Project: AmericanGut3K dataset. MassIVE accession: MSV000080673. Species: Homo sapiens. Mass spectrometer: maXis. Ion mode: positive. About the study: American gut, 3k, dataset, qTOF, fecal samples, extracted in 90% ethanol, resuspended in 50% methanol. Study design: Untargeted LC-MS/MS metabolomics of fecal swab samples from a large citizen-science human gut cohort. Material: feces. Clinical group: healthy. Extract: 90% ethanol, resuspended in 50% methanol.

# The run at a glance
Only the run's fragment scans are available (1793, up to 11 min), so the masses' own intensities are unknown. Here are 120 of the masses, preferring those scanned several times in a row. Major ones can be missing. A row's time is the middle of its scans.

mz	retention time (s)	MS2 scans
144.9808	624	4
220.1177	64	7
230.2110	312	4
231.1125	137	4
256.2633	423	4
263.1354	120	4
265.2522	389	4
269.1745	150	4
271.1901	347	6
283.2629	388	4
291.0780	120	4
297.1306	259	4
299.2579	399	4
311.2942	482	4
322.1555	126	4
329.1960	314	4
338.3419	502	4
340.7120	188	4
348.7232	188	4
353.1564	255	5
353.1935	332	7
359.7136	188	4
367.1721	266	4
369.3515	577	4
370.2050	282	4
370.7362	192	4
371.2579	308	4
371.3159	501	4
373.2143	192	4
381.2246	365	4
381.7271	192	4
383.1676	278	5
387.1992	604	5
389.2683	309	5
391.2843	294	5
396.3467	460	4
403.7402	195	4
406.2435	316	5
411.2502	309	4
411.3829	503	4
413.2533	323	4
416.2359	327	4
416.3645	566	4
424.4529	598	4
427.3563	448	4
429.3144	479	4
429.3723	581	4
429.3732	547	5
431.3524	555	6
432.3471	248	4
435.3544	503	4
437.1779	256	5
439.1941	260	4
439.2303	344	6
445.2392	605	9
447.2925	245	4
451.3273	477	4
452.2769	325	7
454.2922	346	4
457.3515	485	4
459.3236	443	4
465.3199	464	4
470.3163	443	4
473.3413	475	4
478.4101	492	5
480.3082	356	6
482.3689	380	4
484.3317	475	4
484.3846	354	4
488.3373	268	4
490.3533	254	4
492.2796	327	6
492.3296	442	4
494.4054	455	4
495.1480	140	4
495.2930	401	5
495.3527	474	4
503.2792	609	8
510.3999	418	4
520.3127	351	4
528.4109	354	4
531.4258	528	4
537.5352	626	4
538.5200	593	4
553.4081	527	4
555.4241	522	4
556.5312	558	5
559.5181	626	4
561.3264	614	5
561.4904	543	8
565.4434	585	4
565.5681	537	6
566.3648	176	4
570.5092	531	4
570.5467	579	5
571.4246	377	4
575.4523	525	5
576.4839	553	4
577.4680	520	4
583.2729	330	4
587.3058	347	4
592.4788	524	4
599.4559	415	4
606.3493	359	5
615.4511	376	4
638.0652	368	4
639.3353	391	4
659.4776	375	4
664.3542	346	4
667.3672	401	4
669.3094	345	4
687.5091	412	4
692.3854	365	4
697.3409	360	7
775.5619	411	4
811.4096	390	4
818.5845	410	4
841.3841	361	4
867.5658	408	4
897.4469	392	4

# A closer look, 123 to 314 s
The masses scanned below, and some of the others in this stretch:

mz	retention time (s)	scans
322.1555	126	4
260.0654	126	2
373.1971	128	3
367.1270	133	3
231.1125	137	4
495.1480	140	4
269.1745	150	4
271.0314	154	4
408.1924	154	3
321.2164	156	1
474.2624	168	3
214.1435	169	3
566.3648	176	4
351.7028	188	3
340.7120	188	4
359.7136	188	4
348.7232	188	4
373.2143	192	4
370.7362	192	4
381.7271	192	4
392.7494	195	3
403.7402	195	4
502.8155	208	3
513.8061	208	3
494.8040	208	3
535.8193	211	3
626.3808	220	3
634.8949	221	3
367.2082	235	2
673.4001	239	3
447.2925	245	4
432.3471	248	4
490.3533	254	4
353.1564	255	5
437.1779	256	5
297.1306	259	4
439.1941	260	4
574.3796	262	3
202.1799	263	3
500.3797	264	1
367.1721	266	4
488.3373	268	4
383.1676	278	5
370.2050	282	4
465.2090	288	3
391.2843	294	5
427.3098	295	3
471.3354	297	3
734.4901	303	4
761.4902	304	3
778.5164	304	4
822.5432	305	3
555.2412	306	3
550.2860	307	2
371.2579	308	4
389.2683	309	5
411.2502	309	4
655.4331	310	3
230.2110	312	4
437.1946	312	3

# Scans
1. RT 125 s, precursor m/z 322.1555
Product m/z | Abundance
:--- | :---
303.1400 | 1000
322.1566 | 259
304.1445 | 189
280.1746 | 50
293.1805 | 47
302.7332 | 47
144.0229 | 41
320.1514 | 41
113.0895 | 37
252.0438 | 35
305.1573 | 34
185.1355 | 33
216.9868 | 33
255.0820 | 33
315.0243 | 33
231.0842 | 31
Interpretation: Best ion formula, uncertain: C19H20N3O2+. This scan alone may not settle the call.

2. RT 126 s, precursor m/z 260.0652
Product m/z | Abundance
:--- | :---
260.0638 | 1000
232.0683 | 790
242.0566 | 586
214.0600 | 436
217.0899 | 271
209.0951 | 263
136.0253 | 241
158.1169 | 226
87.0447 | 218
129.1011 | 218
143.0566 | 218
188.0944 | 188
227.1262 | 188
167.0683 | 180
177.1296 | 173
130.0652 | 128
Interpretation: Losses from the precursor: CH2O2 to 214.0600. By mass alone: 130.0652 C9H8N+, 87.0447 C4H7O2+. No formula scored well. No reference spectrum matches.

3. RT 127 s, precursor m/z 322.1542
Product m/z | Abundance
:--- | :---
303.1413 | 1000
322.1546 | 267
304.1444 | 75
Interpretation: Best ion formula, uncertain: C19H20N3O2+. This scan alone may not settle the call.

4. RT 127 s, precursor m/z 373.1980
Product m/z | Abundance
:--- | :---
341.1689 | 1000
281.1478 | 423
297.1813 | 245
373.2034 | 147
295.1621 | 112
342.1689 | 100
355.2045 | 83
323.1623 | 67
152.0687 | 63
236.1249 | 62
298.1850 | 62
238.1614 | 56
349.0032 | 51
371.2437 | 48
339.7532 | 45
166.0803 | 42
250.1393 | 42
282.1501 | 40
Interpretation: No formula scored well. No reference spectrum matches.

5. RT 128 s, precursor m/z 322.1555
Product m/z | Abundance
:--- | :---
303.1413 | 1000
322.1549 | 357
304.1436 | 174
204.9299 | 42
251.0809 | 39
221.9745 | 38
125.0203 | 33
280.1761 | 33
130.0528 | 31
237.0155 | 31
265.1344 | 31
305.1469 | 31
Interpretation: Best ion formula, uncertain: C19H20N3O2+. This scan alone may not settle the call.

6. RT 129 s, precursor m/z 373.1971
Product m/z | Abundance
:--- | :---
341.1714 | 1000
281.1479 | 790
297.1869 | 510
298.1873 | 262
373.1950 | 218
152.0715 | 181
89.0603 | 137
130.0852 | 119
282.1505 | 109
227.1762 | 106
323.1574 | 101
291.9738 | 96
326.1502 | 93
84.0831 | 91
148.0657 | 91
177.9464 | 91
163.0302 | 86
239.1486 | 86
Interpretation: Losses from the precursor: CH4O to 341.1714. By mass alone: 89.0603 C4H9O2+. No formula scored well. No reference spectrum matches.

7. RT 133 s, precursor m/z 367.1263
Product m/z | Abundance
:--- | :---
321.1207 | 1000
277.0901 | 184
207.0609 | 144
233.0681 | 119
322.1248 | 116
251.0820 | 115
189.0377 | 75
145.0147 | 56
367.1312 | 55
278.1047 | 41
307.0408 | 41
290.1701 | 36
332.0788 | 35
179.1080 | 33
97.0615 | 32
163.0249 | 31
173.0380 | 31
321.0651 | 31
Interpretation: Losses from the precursor: CH2O2 to 321.1207. Likely formula C20H18N2O5 ([M+H]+, ion C20H19N2O5+). This scan alone may not settle the call.

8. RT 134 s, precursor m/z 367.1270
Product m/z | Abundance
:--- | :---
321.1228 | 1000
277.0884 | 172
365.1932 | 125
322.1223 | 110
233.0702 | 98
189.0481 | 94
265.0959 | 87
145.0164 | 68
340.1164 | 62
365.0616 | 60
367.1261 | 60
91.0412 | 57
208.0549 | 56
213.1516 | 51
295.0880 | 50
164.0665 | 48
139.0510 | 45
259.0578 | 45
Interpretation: Best ion formula, uncertain: C20H19N2O5+. This scan alone may not settle the call.

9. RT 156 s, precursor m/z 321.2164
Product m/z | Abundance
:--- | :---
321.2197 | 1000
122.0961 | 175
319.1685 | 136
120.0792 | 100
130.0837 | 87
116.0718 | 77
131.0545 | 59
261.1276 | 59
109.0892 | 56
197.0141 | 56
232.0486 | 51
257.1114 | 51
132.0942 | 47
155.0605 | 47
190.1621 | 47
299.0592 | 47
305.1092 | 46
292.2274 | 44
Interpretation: By mass alone: 122.0961 C8H12N+. No formula scored well. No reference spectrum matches.

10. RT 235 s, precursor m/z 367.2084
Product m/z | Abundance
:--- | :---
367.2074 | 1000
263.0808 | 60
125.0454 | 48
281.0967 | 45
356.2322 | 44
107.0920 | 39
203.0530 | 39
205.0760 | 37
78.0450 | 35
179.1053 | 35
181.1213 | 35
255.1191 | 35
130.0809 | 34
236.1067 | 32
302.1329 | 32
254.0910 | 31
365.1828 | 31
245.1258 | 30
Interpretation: Best ion formula, uncertain: C18H32NaO6+. Another ion of the same compound would help confirm this.

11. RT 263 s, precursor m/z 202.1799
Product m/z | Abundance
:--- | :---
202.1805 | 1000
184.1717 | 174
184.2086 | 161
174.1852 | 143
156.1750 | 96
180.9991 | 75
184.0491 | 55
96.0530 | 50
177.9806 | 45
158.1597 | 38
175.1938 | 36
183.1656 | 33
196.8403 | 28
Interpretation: Losses from the precursor: CO to 174.1852, CH2O2 to 156.1750. Ion formula C11H24NO2+; adduct and structure open. This scan alone may not settle the call.

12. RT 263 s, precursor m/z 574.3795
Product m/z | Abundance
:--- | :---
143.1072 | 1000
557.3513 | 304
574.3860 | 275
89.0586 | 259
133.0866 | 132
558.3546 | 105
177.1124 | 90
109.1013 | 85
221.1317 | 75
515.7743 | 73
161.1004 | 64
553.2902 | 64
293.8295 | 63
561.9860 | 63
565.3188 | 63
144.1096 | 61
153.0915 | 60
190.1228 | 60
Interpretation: Losses from the precursor: NH3 to 557.3513. Fragments: 557.3513 C26H53O12+, 143.1072 C8H15O2+, 89.0586 C4H9O2+. Best ion formula, uncertain: C26H56NO12+.

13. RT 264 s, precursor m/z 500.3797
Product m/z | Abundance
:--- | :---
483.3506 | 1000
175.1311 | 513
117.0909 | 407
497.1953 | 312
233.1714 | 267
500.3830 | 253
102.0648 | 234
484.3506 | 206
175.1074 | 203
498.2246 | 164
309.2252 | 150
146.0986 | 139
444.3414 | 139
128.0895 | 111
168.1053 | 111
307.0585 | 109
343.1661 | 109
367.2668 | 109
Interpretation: Losses from the precursor: NH3 to 483.3506. Ion formula C24H54NO9+; adduct and structure open. This scan alone may not settle the call.

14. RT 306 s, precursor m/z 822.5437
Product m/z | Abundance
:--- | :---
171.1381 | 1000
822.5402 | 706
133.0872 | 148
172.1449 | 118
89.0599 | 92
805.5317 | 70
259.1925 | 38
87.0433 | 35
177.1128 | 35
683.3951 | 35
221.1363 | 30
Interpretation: Fragment formulas: 171.1381 C10H19O2+, 89.0599 C4H9O2+. Likely CCCCCCCC(=O)OCCOCCOCCOCCOCCOCCOCCOCCOCCOCCOCCOCCOCCOCCOCCO (C38H76O17, [M+NH4]+). Class: Fatty Acyls.
Chance of each structure for C38H76O17 [M+NH4]+: CCCCCCCC(=O)OCCOCCOCCOCCOCCOCCOCCOCCOCCOCCOCCOCCOCCOCCOCCO (0.70) | CCCCC(CC)C(=O)OCCOCCOCCOCCOCCOCCOCCOCCOCCOCCOCCOCCOCCOCCOCCO (0.04) | not listed (0.26)

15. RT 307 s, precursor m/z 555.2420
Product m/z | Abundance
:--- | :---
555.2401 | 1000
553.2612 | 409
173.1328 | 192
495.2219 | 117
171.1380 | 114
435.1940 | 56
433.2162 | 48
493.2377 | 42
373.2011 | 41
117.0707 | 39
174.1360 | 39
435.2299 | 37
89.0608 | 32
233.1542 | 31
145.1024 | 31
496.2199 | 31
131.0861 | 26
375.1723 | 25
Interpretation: Losses from the precursor: C2H4O2 to 495.2219. Best ion formula, uncertain: C25H40NaO12+. Another ion of the same compound would help confirm this.

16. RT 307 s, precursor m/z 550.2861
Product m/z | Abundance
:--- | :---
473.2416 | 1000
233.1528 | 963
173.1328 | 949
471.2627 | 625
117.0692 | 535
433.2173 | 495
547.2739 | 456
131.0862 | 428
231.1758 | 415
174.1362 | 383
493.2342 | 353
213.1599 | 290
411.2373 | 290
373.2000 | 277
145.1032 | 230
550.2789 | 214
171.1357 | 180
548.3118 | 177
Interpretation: Best ion formula, uncertain: C25H44NO12+. This scan alone may not settle the call.

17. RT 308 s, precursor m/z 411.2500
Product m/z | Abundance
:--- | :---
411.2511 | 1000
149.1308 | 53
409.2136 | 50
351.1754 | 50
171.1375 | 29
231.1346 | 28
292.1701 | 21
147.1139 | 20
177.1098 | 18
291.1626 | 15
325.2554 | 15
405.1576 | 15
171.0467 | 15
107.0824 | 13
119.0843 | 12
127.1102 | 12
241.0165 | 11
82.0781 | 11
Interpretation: Best ion formula, uncertain: C24H36NaO4+. This scan alone may not settle the call.

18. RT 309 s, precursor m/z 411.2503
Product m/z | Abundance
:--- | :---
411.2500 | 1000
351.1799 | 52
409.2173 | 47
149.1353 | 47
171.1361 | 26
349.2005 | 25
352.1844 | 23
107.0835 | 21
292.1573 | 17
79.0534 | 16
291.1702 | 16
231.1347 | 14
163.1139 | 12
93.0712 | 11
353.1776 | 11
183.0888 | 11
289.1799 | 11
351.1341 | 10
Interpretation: Best ion formula, uncertain: C24H36NaO4+. This scan alone may not settle the call.

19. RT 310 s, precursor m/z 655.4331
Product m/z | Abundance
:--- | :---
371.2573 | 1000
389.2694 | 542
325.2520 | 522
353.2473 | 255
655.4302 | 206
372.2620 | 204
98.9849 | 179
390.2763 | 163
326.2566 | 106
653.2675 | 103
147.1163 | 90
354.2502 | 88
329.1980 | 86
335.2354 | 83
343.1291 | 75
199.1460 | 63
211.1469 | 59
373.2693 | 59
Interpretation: By mass alone: 147.1163 C11H15+. No formula scored well. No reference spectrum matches.

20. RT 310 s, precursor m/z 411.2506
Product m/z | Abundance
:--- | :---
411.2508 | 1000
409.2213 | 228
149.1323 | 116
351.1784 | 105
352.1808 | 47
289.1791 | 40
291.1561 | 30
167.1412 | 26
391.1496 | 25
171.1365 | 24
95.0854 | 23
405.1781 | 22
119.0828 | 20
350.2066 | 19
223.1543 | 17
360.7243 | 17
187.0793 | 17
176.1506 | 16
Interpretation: Best ion formula, uncertain: C24H36NaO4+. This scan alone may not settle the call.

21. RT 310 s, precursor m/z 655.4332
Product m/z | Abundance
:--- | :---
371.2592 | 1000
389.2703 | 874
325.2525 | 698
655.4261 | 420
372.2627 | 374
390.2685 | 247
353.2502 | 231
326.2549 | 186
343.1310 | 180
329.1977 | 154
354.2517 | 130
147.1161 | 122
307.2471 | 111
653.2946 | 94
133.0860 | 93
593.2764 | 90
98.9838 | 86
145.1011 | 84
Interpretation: By mass alone: 147.1161 C11H15+, 145.1011 C11H13+, 133.0860 C6H13O3+. No formula scored well. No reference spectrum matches.

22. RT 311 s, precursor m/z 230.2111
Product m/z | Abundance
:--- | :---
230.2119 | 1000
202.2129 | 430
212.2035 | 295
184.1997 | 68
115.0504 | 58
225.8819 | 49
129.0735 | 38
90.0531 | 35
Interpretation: Ion formula C13H28NO2+; adduct and structure open. This scan alone may not settle the call.

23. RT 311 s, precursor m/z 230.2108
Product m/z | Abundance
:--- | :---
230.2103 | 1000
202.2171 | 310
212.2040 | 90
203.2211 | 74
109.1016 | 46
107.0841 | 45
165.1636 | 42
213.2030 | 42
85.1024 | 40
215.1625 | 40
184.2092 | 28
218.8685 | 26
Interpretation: Likely formula C13H27NO2 ([M+H]+, ion C13H28NO2+). This scan alone may not settle the call.

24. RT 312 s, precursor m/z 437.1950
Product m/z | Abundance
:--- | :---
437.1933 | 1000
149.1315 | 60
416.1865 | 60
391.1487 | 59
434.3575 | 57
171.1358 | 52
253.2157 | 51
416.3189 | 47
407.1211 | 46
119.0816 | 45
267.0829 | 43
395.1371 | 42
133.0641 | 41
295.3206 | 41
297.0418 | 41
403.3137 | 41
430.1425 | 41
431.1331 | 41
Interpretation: Best ion formula, uncertain: C24H30NaO6+. This scan alone may not settle the call.

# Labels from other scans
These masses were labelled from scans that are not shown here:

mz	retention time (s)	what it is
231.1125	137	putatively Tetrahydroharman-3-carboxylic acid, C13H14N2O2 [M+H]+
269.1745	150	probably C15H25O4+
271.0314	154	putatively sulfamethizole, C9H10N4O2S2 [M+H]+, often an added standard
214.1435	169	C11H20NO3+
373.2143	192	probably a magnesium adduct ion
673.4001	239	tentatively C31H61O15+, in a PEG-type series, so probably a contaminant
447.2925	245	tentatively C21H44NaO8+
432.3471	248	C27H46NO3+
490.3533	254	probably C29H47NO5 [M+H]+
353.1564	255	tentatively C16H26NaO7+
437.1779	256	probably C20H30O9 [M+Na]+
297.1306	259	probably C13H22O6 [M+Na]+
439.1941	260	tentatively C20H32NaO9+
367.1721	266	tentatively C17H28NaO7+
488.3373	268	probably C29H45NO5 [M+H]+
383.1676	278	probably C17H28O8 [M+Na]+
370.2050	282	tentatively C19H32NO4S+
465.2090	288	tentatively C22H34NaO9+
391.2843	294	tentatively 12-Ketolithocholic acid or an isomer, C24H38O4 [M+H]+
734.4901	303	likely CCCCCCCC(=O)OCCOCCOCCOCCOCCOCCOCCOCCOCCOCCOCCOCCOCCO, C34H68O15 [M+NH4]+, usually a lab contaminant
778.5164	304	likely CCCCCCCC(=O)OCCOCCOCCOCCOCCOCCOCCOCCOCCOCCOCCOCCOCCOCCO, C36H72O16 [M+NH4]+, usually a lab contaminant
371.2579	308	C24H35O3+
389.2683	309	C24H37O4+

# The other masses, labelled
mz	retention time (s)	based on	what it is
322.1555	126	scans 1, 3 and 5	tentatively C19H20N3O2+
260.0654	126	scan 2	not assigned
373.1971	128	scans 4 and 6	not assigned
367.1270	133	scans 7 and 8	probably C20H18N2O5 [M+H]+
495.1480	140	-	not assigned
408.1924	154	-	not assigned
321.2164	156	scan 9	not assigned
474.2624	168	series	likely an ethoxylated polymer, in a series with steps of C2H4O
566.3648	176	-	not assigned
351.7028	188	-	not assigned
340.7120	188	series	likely an ethoxylated polymer, in a series with steps of C2H4O
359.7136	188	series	likely an ethoxylated polymer, in a series with steps of C2H4O
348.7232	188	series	likely an ethoxylated polymer, in a series with steps of C2H4O
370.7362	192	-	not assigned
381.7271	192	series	likely an ethoxylated polymer, in a series with steps of C2H4O
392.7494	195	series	likely an ethoxylated polymer, in a series with steps of C2H4O
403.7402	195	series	likely an ethoxylated polymer, in a series with steps of C2H4O
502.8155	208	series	likely an ethoxylated polymer, in a series with steps of C2H4O
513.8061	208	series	likely an ethoxylated polymer, in a series with steps of C2H4O
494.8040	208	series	likely an ethoxylated polymer, in a series with steps of C2H4O
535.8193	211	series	likely an ethoxylated polymer, in a series with steps of C2H4O
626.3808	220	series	likely an ethoxylated polymer, in a series with steps of C2H4O
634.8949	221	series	likely an ethoxylated polymer, in a series with steps of C2H4O
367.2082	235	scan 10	tentatively C18H32NaO6+
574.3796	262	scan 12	tentatively C26H56NO12+, in a PEG-type series, so probably a contaminant
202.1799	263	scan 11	probably C11H24NO2+
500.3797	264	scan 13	probably C24H54NO9+
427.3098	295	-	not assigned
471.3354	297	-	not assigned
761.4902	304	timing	probably [M+H]+ of the molecule that gives 778.5164 (C36H72O16), usually a lab contaminant
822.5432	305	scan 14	likely CCCCCCCC(=O)OCCOCCOCCOCCOCCOCCOCCOCCOCCOCCOCCOCCOCCOCCOCCO, C38H76O17 [M+NH4]+, usually a lab contaminant
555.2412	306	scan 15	tentatively C25H40NaO12+
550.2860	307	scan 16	tentatively C25H44NO12+
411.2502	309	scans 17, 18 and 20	tentatively C24H36NaO4+
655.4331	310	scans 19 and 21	not assigned
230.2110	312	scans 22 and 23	probably C13H27NO2 [M+H]+
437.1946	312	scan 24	tentatively C24H30NaO6+

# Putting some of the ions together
- At 304 s, 2 masses probably come from one molecule, likely CCCCCCCC(=O)OCCOCCOCCOCCOCCOCCOCCOCCOCCOCCOCCOCCOCCOCCO (C36H72O16), usually a lab contaminant: 778.5164 [M+NH4]+ and 761.4902 [M+H]+.